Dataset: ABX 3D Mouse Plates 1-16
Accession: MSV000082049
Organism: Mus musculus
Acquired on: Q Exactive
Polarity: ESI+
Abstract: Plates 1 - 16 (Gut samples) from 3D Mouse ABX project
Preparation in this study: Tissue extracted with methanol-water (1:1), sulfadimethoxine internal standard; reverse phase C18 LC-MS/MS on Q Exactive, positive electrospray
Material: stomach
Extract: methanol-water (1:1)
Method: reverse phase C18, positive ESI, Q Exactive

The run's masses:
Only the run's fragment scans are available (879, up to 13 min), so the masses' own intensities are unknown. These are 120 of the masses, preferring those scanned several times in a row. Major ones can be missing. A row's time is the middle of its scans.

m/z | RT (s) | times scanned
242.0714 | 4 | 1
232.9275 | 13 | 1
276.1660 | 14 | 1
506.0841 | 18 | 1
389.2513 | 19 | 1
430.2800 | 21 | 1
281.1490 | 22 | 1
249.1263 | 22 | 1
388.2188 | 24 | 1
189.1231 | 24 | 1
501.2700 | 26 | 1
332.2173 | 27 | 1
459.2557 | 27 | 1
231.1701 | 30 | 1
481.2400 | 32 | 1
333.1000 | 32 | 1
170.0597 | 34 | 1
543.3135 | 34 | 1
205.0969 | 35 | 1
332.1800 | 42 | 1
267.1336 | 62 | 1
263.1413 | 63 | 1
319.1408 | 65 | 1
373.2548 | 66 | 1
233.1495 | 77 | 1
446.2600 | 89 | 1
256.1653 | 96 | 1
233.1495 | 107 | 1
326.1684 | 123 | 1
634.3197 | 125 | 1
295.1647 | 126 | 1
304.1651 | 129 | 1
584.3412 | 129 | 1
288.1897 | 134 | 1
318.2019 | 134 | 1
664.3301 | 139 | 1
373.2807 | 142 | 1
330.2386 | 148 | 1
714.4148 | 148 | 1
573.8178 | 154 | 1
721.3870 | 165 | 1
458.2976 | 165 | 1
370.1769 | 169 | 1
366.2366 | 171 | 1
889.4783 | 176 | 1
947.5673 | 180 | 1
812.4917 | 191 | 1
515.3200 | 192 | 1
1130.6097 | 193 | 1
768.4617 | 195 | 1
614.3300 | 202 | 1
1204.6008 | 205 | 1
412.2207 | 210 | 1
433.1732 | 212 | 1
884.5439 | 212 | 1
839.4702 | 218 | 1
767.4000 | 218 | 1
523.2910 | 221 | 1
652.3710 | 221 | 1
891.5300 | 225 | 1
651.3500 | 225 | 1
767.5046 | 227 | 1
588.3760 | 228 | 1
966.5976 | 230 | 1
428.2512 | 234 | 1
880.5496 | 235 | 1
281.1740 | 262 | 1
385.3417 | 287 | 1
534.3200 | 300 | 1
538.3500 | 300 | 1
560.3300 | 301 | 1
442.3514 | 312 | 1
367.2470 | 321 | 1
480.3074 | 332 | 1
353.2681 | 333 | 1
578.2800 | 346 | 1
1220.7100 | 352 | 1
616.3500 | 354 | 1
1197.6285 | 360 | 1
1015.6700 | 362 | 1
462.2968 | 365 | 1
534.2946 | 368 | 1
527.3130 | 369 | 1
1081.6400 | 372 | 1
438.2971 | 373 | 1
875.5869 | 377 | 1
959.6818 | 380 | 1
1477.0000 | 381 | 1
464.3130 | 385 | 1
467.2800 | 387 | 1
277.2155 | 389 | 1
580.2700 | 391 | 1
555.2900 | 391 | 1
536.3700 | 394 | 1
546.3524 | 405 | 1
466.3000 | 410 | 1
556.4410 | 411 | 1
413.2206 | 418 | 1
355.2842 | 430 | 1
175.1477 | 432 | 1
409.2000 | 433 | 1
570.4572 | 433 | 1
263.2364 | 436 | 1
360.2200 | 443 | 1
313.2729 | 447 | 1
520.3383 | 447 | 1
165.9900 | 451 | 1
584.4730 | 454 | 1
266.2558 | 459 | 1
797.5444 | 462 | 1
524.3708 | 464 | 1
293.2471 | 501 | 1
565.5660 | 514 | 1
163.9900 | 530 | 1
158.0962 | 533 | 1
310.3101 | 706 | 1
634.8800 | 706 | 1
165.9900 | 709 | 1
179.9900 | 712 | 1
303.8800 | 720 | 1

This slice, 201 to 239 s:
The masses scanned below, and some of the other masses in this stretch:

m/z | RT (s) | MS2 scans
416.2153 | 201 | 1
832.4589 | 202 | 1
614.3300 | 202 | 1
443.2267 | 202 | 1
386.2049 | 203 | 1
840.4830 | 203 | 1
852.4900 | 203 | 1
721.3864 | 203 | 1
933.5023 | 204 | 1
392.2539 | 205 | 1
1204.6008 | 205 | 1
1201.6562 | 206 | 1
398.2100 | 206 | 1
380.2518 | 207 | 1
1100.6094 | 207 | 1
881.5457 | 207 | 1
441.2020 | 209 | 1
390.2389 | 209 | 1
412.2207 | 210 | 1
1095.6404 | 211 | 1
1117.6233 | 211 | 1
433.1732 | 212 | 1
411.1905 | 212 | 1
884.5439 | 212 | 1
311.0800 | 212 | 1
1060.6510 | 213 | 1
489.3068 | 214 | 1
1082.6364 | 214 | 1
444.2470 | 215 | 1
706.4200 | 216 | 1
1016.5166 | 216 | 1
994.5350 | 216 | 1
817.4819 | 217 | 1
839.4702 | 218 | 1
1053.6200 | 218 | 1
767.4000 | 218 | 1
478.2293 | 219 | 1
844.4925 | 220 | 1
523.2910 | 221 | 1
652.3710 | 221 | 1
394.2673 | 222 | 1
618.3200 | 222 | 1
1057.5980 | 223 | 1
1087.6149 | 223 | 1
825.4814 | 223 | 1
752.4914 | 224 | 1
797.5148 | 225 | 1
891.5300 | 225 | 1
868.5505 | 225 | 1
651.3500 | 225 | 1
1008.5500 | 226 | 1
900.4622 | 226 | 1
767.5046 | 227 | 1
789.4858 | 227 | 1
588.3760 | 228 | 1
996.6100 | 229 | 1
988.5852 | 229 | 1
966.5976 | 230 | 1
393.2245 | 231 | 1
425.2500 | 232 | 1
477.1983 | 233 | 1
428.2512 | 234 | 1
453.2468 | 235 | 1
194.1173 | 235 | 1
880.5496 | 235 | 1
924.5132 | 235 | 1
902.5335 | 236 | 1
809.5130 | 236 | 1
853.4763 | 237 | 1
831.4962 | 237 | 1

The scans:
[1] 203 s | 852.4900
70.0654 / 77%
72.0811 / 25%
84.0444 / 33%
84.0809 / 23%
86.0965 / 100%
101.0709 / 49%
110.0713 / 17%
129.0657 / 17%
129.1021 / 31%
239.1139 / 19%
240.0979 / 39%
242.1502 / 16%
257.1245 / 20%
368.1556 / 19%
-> Fragments with one fitting formula: 129.1021 C6H13N2O+, 129.0657 C5H9N2O2+, 110.0713 C5H8N3+, 101.0709 C4H9N2O+, 86.0965 C5H12N+, 84.0809 C5H10N+, 84.0444 C4H6NO+, 72.0811 C4H10N+, 70.0654 C4H8N+. Often a marker: 110.0713 (histidine immonium), 86.0965 (leucine or isoleucine immonium), 84.0809 (lysine or pipecolate immonium); isomers are possible.

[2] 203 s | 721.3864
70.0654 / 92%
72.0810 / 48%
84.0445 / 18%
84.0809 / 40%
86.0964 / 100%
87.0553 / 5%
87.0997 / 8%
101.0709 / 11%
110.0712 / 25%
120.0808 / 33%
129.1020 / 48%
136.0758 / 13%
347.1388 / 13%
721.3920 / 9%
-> Best ion formula, uncertain: C33H53N8O10+. This ion alone may not settle the call.
Peak formulas, by exact mass:
- m/z 70.0654 C4H8N+
- m/z 72.0810 C4H10N+
- m/z 84.0445 C4H6NO+
- m/z 84.0809 C5H10N+
- m/z 86.0964 C5H12N+
- m/z 87.0553 C3H7N2O+
- m/z 101.0709 C4H9N2O+
- m/z 110.0712 C5H8N3+
- m/z 120.0808 C8H10N+
- m/z 129.1020 C6H13N2O+
- m/z 136.0758 C8H10NO+
- m/z 347.1388 C21H19N2O3+
- m/z 721.3920 precursor

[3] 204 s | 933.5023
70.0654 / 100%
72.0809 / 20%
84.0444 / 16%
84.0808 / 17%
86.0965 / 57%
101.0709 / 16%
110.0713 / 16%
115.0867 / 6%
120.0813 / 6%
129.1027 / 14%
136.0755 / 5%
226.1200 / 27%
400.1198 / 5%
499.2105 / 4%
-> Fragments with one fitting formula: 136.0755 C8H10NO+, 129.1027 C6H13N2O+, 120.0813 C8H10N+, 115.0867 C5H11N2O+, 110.0713 C5H8N3+, 101.0709 C4H9N2O+, 86.0965 C5H12N+, 84.0808 C5H10N+, 84.0444 C4H6NO+, 72.0809 C4H10N+, 70.0654 C4H8N+. Often a marker: 110.0713 (histidine immonium), 86.0965 (leucine or isoleucine immonium), 84.0808 (lysine or pipecolate immonium); isomers are possible.

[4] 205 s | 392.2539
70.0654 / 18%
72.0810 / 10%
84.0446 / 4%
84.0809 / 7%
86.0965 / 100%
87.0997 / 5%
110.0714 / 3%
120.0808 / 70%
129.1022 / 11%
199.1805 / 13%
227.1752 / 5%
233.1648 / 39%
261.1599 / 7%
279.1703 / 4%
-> Likely formula C21H33N3O4 ([M+H]+, ion C21H34N3O4+).
Chance of each structure for C21H33N3O4 [M+H]+:
- Ile-Phe-Ile, CCC(C)C(N)C(=O)NC(Cc1ccccc1)C(=O)NC(C(=O)O)C(C)CC (9%)
- Leu-Phe-Ile, CCC(C)C(NC(=O)C(Cc1ccccc1)NC(=O)C(N)CC(C)C)C(=O)O (7%)
- Leu-Phe-Leu, CC(C)CC(N)C(=O)NC(Cc1ccccc1)C(=O)NC(CC(C)C)C(=O)O (5%)
- Ile-Phe-Leu, CCC(C)C(N)C(=O)NC(Cc1ccccc1)C(=O)NC(CC(C)C)C(=O)O (3%)
- something else (76%)
Peak formulas, by exact mass:
- m/z 70.0654 C4H8N+
- m/z 72.0810 C4H10N+
- m/z 84.0446 C4H6NO+
- m/z 84.0809 C5H10N+
- m/z 86.0965 C5H12N+
- m/z 120.0808 C8H10N+
- m/z 129.1022 C6H13N2O+
- m/z 199.1805 C11H23N2O+
- m/z 227.1752 C12H23N2O2+
- m/z 233.1648 C14H21N2O+
- m/z 261.1599 C15H21N2O2+
- m/z 279.1703 C15H23N2O3+

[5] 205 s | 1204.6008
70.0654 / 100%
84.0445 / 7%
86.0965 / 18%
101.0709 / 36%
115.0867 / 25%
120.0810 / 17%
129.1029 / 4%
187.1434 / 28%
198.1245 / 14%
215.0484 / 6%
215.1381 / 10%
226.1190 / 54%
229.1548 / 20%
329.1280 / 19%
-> Best ion formula, uncertain: C54H86N13O16S+.
Peak formulas, by exact mass:
- m/z 70.0654 C4H8N+
- m/z 84.0445 C4H6NO+
- m/z 86.0965 C5H12N+
- m/z 101.0709 C4H9N2O+
- m/z 115.0867 C5H11N2O+
- m/z 120.0810 C8H10N+
- m/z 187.1434 C9H19N2O2+
- m/z 215.1381 C10H19N2O3+
- m/z 229.1548 C11H21N2O3+

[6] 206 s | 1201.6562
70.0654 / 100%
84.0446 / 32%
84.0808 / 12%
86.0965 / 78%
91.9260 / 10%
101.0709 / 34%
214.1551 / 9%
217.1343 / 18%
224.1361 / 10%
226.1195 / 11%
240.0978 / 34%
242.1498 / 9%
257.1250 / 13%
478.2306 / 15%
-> Fragments with one fitting formula: 101.0709 C4H9N2O+, 86.0965 C5H12N+, 84.0808 C5H10N+, 84.0446 C4H6NO+, 70.0654 C4H8N+. Often a marker: 86.0965 (leucine or isoleucine immonium), 84.0446 (glutamate or glutamine fragment), 70.0654 (proline immonium); isomers are possible.

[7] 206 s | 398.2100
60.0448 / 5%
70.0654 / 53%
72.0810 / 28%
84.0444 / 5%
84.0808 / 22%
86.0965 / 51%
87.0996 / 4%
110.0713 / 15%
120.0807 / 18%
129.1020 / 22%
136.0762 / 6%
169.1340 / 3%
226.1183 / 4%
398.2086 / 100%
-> Ranked ion formulas (unconfirmed): C19H32N3O4S+, score 0.45. Fragments with one fitting formula: 169.1340 C9H17N2O+, 136.0762 C8H10NO+, 129.1020 C6H13N2O+, 120.0807 C8H10N+, 110.0713 C5H8N3+, 86.0965 C5H12N+, 84.0808 C5H10N+, 84.0444 C4H6NO+, 72.0810 C4H10N+, 70.0654 C4H8N+, 60.0448 C2H6NO+. Often a marker: 120.0807 (phenylalanine immonium), 110.0713 (histidine immonium), 86.0965 (leucine or isoleucine immonium); isomers are possible.

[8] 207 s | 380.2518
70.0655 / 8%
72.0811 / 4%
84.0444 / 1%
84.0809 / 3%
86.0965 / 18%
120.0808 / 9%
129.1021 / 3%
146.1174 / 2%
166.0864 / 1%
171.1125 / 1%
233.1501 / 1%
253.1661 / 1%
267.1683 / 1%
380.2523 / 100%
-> Likely formula C18H35N3O4 ([M+Na]+, ion C18H35N3NaO4+). Class: Polypeptides. This ion alone may not settle the call.
Peak formulas, by exact mass:
- m/z 70.0655 C4H8N+
- m/z 72.0811 C4H10N+
- m/z 84.0444 C4H6NO+
- m/z 84.0809 C5H10N+
- m/z 86.0965 C5H12N+
- m/z 120.0808 C8H10N+
- m/z 129.1021 C6H13N2O+
- m/z 146.1174 C7H16NO2+
- m/z 166.0864 C9H12NO2+
- m/z 171.1125 C8H15N2O2+
- m/z 233.1501 C10H21N2O4+
- m/z 267.1683 C12H24N2NaO3+
- m/z 380.2523 precursor

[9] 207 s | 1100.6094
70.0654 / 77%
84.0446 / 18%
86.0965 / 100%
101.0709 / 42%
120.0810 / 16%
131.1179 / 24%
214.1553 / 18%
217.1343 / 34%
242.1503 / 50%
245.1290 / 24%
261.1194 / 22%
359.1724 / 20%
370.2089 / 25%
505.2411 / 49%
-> Fragments with one fitting formula: 131.1179 C6H15N2O+, 120.0810 C8H10N+, 101.0709 C4H9N2O+, 86.0965 C5H12N+, 84.0446 C4H6NO+, 70.0654 C4H8N+. Often a marker: 120.0810 (phenylalanine immonium), 86.0965 (leucine or isoleucine immonium), 84.0446 (glutamate or glutamine fragment); isomers are possible.

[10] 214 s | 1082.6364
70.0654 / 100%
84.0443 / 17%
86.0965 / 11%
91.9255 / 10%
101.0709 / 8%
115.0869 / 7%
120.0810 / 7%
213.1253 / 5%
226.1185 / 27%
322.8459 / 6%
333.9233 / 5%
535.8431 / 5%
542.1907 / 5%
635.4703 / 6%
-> Fragments with one fitting formula: 120.0810 C8H10N+, 115.0869 C5H11N2O+, 101.0709 C4H9N2O+, 86.0965 C5H12N+, 84.0443 C4H6NO+, 70.0654 C4H8N+. Often a marker: 84.0443 (glutamate or glutamine fragment), 70.0654 (proline immonium); isomers are possible.

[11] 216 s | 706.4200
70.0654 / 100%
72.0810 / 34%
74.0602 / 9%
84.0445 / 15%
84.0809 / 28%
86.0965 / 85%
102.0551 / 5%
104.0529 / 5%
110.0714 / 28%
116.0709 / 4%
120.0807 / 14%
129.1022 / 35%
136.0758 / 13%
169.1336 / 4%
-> Ranked ion formulas (unconfirmed): C44H56N3O5+, score 0.08. Fragments with one fitting formula: 136.0758 C8H10NO+, 129.1022 C6H13N2O+, 120.0807 C8H10N+, 110.0714 C5H8N3+, 86.0965 C5H12N+, 84.0809 C5H10N+, 84.0445 C4H6NO+, 74.0602 C3H8NO+, 72.0810 C4H10N+, 70.0654 C4H8N+. Often a marker: 110.0714 (histidine immonium), 86.0965 (leucine or isoleucine immonium), 84.0809 (lysine or pipecolate immonium); isomers are possible.

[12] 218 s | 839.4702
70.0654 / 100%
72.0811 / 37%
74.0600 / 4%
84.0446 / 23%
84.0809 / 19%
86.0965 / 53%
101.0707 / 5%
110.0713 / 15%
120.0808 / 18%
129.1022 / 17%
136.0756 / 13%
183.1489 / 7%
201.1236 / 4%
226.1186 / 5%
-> Best ion formula, uncertain: C43H64N7O10+. The selected precursor is its M+1 isotope peak.

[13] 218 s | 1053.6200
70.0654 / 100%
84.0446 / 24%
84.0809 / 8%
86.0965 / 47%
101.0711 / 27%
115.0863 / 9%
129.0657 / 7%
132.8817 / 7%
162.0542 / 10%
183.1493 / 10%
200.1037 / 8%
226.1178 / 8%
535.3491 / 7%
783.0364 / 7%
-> Fragments with one fitting formula: 129.0657 C5H9N2O2+, 115.0863 C5H11N2O+, 101.0711 C4H9N2O+, 86.0965 C5H12N+, 84.0809 C5H10N+, 84.0446 C4H6NO+, 70.0654 C4H8N+. Often a marker: 86.0965 (leucine or isoleucine immonium), 84.0446 (glutamate or glutamine fragment), 70.0654 (proline immonium); isomers are possible.

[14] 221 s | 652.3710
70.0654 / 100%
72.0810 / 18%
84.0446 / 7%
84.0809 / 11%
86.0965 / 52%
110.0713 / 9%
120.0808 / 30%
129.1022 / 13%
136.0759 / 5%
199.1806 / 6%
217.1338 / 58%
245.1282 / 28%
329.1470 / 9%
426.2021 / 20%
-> Likely formula C35H49N5O7 ([M+H]+, ion C35H50N5O7+).
Peak formulas, by exact mass:
- m/z 70.0654 C4H8N+
- m/z 72.0810 C4H10N+
- m/z 84.0446 C4H6NO+
- m/z 84.0809 C5H10N+
- m/z 86.0965 C5H12N+
- m/z 110.0713 C5H8N3+
- m/z 120.0808 C8H10N+
- m/z 129.1022 C6H13N2O+
- m/z 136.0759 C8H10NO+
- m/z 199.1806 C11H23N2O+
- m/z 217.1338 C13H17N2O+
- m/z 245.1282 C14H17N2O2+
- m/z 426.2021 C23H28N3O5+

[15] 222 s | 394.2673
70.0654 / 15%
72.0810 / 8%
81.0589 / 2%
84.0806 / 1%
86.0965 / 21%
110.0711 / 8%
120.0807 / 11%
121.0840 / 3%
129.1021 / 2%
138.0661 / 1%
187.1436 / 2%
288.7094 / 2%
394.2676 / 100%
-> Likely formula C19H37N3O4 ([M+Na]+, ion C19H37N3NaO4+). This ion alone may not settle the call.
Peak formulas, by exact mass:
- m/z 70.0654 C4H8N+
- m/z 72.0810 C4H10N+
- m/z 84.0806 C5H10N+
- m/z 86.0965 C5H12N+
- m/z 110.0711 C5H8N3+
- m/z 120.0807 C8H10N+
- m/z 129.1021 C6H13N2O+
- m/z 138.0661 C6H8N3O+
- m/z 187.1436 C9H19N2O2+
- m/z 394.2676 precursor

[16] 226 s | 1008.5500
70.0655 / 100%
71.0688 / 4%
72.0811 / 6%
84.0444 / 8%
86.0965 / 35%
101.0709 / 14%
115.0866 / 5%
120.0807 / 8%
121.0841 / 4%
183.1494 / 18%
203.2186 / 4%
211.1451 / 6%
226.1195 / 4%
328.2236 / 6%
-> Fragments with one fitting formula: 120.0807 C8H10N+, 115.0866 C5H11N2O+, 101.0709 C4H9N2O+, 86.0965 C5H12N+, 84.0444 C4H6NO+, 72.0811 C4H10N+, 70.0655 C4H8N+. Often a marker: 86.0965 (leucine or isoleucine immonium), 70.0655 (proline immonium); isomers are possible.

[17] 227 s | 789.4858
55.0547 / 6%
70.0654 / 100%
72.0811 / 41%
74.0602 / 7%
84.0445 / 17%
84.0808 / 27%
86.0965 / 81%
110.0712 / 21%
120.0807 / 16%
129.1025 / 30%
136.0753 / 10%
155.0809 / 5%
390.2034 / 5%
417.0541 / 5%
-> Fragments with one fitting formula: 129.1025 C6H13N2O+, 120.0807 C8H10N+, 110.0712 C5H8N3+, 86.0965 C5H12N+, 84.0808 C5H10N+, 84.0445 C4H6NO+, 74.0602 C3H8NO+, 72.0811 C4H10N+, 70.0654 C4H8N+, 55.0547 C4H7+. Often a marker: 120.0807 (phenylalanine immonium), 110.0712 (histidine immonium), 86.0965 (leucine or isoleucine immonium); isomers are possible.

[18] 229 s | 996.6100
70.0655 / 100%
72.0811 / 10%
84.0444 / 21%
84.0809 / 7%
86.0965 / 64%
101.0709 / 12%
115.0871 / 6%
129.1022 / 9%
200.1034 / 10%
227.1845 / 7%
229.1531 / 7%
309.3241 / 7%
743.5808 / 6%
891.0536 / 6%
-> Fragments with one fitting formula: 129.1022 C6H13N2O+, 115.0871 C5H11N2O+, 101.0709 C4H9N2O+, 86.0965 C5H12N+, 84.0809 C5H10N+, 84.0444 C4H6NO+, 72.0811 C4H10N+, 70.0655 C4H8N+. Often a marker: 86.0965 (leucine or isoleucine immonium), 84.0444 (glutamate or glutamine fragment), 70.0655 (proline immonium); isomers are possible.

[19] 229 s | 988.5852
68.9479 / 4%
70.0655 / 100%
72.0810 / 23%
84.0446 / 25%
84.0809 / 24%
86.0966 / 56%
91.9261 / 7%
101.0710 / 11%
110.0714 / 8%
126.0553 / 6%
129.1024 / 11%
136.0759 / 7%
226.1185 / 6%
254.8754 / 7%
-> Fragments with one fitting formula: 136.0759 C8H10NO+, 129.1024 C6H13N2O+, 126.0553 C6H8NO2+, 110.0714 C5H8N3+, 101.0710 C4H9N2O+, 86.0966 C5H12N+, 84.0809 C5H10N+, 84.0446 C4H6NO+, 72.0810 C4H10N+, 70.0655 C4H8N+. Often a marker: 86.0966 (leucine or isoleucine immonium), 84.0809 (lysine or pipecolate immonium), 84.0446 (glutamate or glutamine fragment); isomers are possible.

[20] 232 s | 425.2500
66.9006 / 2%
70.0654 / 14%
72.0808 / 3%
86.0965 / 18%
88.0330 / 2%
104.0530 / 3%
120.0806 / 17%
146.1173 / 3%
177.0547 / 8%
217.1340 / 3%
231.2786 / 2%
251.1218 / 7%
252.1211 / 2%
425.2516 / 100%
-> Fragments with one fitting formula: 146.1173 C7H16NO2+, 120.0806 C8H10N+, 86.0965 C5H12N+, 72.0808 C4H10N+, 70.0654 C4H8N+. Often a marker: 120.0806 (phenylalanine immonium), 86.0965 (leucine or isoleucine immonium), 70.0654 (proline immonium); isomers are possible.

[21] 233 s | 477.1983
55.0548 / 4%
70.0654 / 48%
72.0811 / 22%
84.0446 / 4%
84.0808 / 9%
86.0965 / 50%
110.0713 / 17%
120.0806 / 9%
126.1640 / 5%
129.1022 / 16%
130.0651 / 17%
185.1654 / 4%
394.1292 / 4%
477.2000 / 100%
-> Likely formula C25H30N2O6 ([M+Na]+, ion C25H30N2NaO6+). Class: Cinnamic acids and derivatives. This ion alone may not settle the call.
Peak formulas, by exact mass:
- m/z 55.0548 C4H7+
- m/z 70.0654 C4H8N+
- m/z 72.0811 C4H10N+
- m/z 84.0446 C4H6NO+
- m/z 84.0808 C5H10N+
- m/z 86.0965 C5H12N+
- m/z 120.0806 C8H10N+
- m/z 129.1022 C6H13N2O+
- m/z 130.0651 C9H8N+
- m/z 185.1654 C10H21N2O+
- m/z 394.1292 C22H20NO6+
- m/z 477.2000 precursor

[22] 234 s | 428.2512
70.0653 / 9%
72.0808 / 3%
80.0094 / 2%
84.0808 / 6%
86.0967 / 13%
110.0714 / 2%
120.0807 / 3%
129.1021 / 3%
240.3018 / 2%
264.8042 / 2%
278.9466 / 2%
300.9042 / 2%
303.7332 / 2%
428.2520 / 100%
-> Likely formula C22H35N3O4 ([M+Na]+, ion C22H35N3NaO4+). Class: Polypeptides. This ion alone may not settle the call.
Peak formulas, by exact mass:
- m/z 70.0653 C4H8N+
- m/z 72.0808 C4H10N+
- m/z 84.0808 C5H10N+
- m/z 86.0967 C5H12N+
- m/z 110.0714 C5H8N3+
- m/z 120.0807 C8H10N+
- m/z 129.1021 C6H13N2O+
- m/z 428.2520 precursor

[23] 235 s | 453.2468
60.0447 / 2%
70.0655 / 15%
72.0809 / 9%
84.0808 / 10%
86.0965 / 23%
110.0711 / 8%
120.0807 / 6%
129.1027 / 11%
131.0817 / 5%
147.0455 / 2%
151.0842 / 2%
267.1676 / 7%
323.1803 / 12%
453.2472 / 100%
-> Fragments with one fitting formula: 131.0817 C5H11N2O2+, 129.1027 C6H13N2O+, 120.0807 C8H10N+, 110.0711 C5H8N3+, 86.0965 C5H12N+, 84.0808 C5H10N+, 72.0809 C4H10N+, 70.0655 C4H8N+, 60.0447 C2H6NO+. Often a marker: 120.0807 (phenylalanine immonium), 110.0711 (histidine immonium), 86.0965 (leucine or isoleucine immonium); isomers are possible.

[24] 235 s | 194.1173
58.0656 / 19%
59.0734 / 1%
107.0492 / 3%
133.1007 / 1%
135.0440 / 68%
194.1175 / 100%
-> Tentatively (4-carboxyphenyl)methyl-trimethylazanium, C[N+](C)(C)Cc1ccc(C(=O)O)cc1 (C11H16NO2, [M]+).
Chance of each structure for C11H16NO2 [M]+:
- (4-carboxyphenyl)methyl-trimethylazanium, C[N+](C)(C)Cc1ccc(C(=O)O)cc1 (58%)
- (3-carboxyphenyl)methyl-trimethylazanium, C[N+](C)(C)Cc1cccc(C(=O)O)c1 (6%)
- something else (36%)
Peak formulas, by exact mass:
- m/z 58.0656 C3H8N+
- m/z 107.0492 C7H7O+ loss of C4H9NO
- m/z 135.0440 C8H7O2+ loss of C3H9N
- m/z 194.1175 precursor

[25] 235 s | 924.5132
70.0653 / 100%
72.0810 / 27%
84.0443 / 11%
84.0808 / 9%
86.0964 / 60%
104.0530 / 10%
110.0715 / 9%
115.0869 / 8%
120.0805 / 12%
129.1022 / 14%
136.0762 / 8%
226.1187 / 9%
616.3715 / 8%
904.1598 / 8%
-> Fragments with one fitting formula: 136.0762 C8H10NO+, 129.1022 C6H13N2O+, 120.0805 C8H10N+, 115.0869 C5H11N2O+, 110.0715 C5H8N3+, 86.0964 C5H12N+, 84.0808 C5H10N+, 84.0443 C4H6NO+, 72.0810 C4H10N+, 70.0653 C4H8N+. Often a marker: 86.0964 (leucine or isoleucine immonium), 70.0653 (proline immonium); isomers are possible.

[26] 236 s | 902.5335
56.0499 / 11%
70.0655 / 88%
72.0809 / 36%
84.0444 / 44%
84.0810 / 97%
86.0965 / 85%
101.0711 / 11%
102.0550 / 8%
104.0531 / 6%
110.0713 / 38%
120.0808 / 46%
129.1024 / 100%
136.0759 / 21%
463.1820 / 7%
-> Likely formula C42H73N9O11 ([M+Na]+, ion C42H73N9NaO11+). Class: Polypeptides. This ion alone may not settle the call.
Peak formulas, by exact mass:
- m/z 56.0499 C3H6N+
- m/z 70.0655 C4H8N+
- m/z 72.0809 C4H10N+
- m/z 84.0444 C4H6NO+
- m/z 84.0810 C5H10N+
- m/z 86.0965 C5H12N+
- m/z 101.0711 C4H9N2O+
- m/z 102.0550 C4H8NO2+
- m/z 110.0713 C5H8N3+
- m/z 120.0808 C8H10N+
- m/z 129.1024 C6H13N2O+
- m/z 136.0759 C8H10NO+

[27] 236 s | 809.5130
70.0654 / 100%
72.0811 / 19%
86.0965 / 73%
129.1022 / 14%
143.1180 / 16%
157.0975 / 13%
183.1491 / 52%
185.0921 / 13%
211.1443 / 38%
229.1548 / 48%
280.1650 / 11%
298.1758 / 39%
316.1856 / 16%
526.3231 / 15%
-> Tentatively CCC(C)C(NC(=O)C(N)CO)C(=O)NC(C(=O)N1CCCC1C(=O)NCC(=O)NC(CC(C)C)C(=O)N1CCCC1C(=O)NC(CC(C)C)C(=O)O)C(C)CC or a related isomer (C39H68N8O10, [M+H]+).
Peak formulas, by exact mass:
- m/z 70.0654 C4H8N+
- m/z 72.0811 C4H10N+
- m/z 86.0965 C5H12N+
- m/z 129.1022 C6H13N2O+
- m/z 143.1180 C7H15N2O+
- m/z 157.0975 C7H13N2O2+
- m/z 183.1491 C10H19N2O+
- m/z 185.0921 C8H13N2O3+
- m/z 211.1443 C11H19N2O2+
- m/z 229.1548 C11H21N2O3+
- m/z 280.1650 C14H22N3O3+
- m/z 298.1758 C14H24N3O4+
- m/z 526.3231 C25H44N5O7+

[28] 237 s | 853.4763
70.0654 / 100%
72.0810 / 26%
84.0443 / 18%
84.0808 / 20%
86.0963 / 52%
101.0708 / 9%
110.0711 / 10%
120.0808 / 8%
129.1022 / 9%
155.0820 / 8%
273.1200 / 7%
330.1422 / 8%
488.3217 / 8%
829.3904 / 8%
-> Comes out with scan 27, and together they fit one molecule, C39H68N8O10, as [M+H]+ there and [M+2Na-H]+ here. Without that clue: Fragments with one fitting formula: 155.0820 C7H11N2O2+, 129.1022 C6H13N2O+, 120.0808 C8H10N+, 110.0711 C5H8N3+, 101.0708 C4H9N2O+, 86.0963 C5H12N+, 84.0808 C5H10N+, 84.0443 C4H6NO+, 72.0810 C4H10N+, 70.0654 C4H8N+. Often a marker: 86.0963 (leucine or isoleucine immonium), 84.0808 (lysine or pipecolate immonium), 84.0443 (glutamate or glutamine fragment); isomers are possible.

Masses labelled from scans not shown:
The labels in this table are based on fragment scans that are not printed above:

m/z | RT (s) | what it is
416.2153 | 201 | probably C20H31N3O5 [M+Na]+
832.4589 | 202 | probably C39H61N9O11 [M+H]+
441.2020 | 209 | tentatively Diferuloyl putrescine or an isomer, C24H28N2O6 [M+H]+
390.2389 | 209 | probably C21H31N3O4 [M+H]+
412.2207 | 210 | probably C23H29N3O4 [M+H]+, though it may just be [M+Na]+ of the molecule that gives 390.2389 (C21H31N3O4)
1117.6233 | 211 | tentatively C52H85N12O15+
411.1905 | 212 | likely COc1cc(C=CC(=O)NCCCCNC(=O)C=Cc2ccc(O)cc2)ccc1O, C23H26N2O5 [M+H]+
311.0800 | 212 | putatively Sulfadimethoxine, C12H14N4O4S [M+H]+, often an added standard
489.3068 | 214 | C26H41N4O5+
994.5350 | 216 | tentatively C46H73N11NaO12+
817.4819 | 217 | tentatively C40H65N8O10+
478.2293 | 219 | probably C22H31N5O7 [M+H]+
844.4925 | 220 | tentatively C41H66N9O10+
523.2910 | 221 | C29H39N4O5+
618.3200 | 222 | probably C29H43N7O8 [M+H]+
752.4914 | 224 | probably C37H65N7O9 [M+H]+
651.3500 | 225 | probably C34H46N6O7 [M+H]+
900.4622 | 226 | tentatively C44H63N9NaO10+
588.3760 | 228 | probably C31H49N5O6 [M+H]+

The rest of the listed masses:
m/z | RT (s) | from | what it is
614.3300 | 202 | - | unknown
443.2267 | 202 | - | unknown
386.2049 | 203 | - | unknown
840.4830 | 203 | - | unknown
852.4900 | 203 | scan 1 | unknown
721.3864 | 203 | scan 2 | tentatively C33H53N8O10+
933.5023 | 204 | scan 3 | unknown
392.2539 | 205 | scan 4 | probably C21H33N3O4 [M+H]+
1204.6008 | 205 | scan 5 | tentatively C54H86N13O16S+
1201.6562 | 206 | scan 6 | unknown
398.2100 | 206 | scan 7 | unknown
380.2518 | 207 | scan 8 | probably C18H35N3O4 [M+Na]+
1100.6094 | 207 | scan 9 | unknown
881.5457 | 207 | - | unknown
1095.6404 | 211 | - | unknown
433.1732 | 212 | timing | probably [M+Na]+ of the molecule that gives 411.1905 (C23H26N2O5)
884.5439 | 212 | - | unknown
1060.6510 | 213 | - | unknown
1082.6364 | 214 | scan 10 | unknown
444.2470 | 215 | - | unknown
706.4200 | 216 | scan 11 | unknown
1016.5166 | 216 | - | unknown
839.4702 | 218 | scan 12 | perhaps an isotope peak of C43H64N7O10+
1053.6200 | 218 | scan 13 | unknown
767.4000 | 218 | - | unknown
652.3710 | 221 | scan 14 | probably C35H49N5O7 [M+H]+
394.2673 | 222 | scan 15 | probably C19H37N3O4 [M+Na]+
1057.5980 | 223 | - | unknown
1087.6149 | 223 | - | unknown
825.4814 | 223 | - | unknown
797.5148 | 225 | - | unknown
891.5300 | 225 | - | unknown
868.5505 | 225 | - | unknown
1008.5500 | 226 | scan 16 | unknown
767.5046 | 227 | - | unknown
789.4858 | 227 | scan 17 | unknown
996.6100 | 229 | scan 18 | unknown
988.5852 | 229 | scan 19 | unknown
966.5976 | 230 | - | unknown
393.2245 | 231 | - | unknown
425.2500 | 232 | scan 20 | unknown
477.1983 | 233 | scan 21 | probably C25H30N2O6 [M+Na]+
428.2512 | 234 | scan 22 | probably C22H35N3O4 [M+Na]+
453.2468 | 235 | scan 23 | unknown
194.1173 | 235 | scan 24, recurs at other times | tentatively (4-carboxyphenyl)methyl-trimethylazanium, C11H16NO2 [M]+, usually a lab contaminant (perhaps background, or a peak's tail)
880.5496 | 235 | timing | probably [M+H]+ of the molecule that gives 902.5335 (C42H73N9O11)
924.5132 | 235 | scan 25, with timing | probably [M+2Na-H]+ of the molecule that gives 902.5335 (C42H73N9O11)
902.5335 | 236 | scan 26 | probably C42H73N9O11 [M+Na]+
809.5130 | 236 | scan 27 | tentatively CCC(C)C(NC(=O)C(N)CO)C(=O)NC(C(=O)N1CCCC1C(=O)NCC(=O)NC(CC(C)C)C(=O)N1CCCC1C(=O)NC(CC(C)C)C(=O)O)C(C)CC or an isomer, C39H68N8O10 [M+H]+
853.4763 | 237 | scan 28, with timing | probably [M+2Na-H]+ of the molecule that gives 809.5130 (C39H68N8O10)
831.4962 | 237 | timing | probably [M+Na]+ of the molecule that gives 809.5130 (C39H68N8O10)

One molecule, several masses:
- At 212 s, 2 masses probably come from one molecule, likely COc1cc(C=CC(=O)NCCCCNC(=O)C=Cc2ccc(O)cc2)ccc1O (C23H26N2O5): 411.1905 [M+H]+ and 433.1732 [M+Na]+.
- At 236 s, 3 masses probably come from one molecule, C42H73N9O11: 902.5335 [M+Na]+, 880.5496 [M+H]+ and 924.5132 [M+2Na-H]+.
- At 236 s, 3 masses probably come from one molecule, tentatively CCC(C)C(NC(=O)C(N)CO)C(=O)NC(C(=O)N1CCCC1C(=O)NCC(=O)NC(CC(C)C)C(=O)N1CCCC1C(=O)NC(CC(C)C)C(=O)O)C(C)CC or an isomer (C39H68N8O10): 809.5130 [M+H]+, 831.4962 [M+Na]+ and 853.4763 [M+2Na-H]+.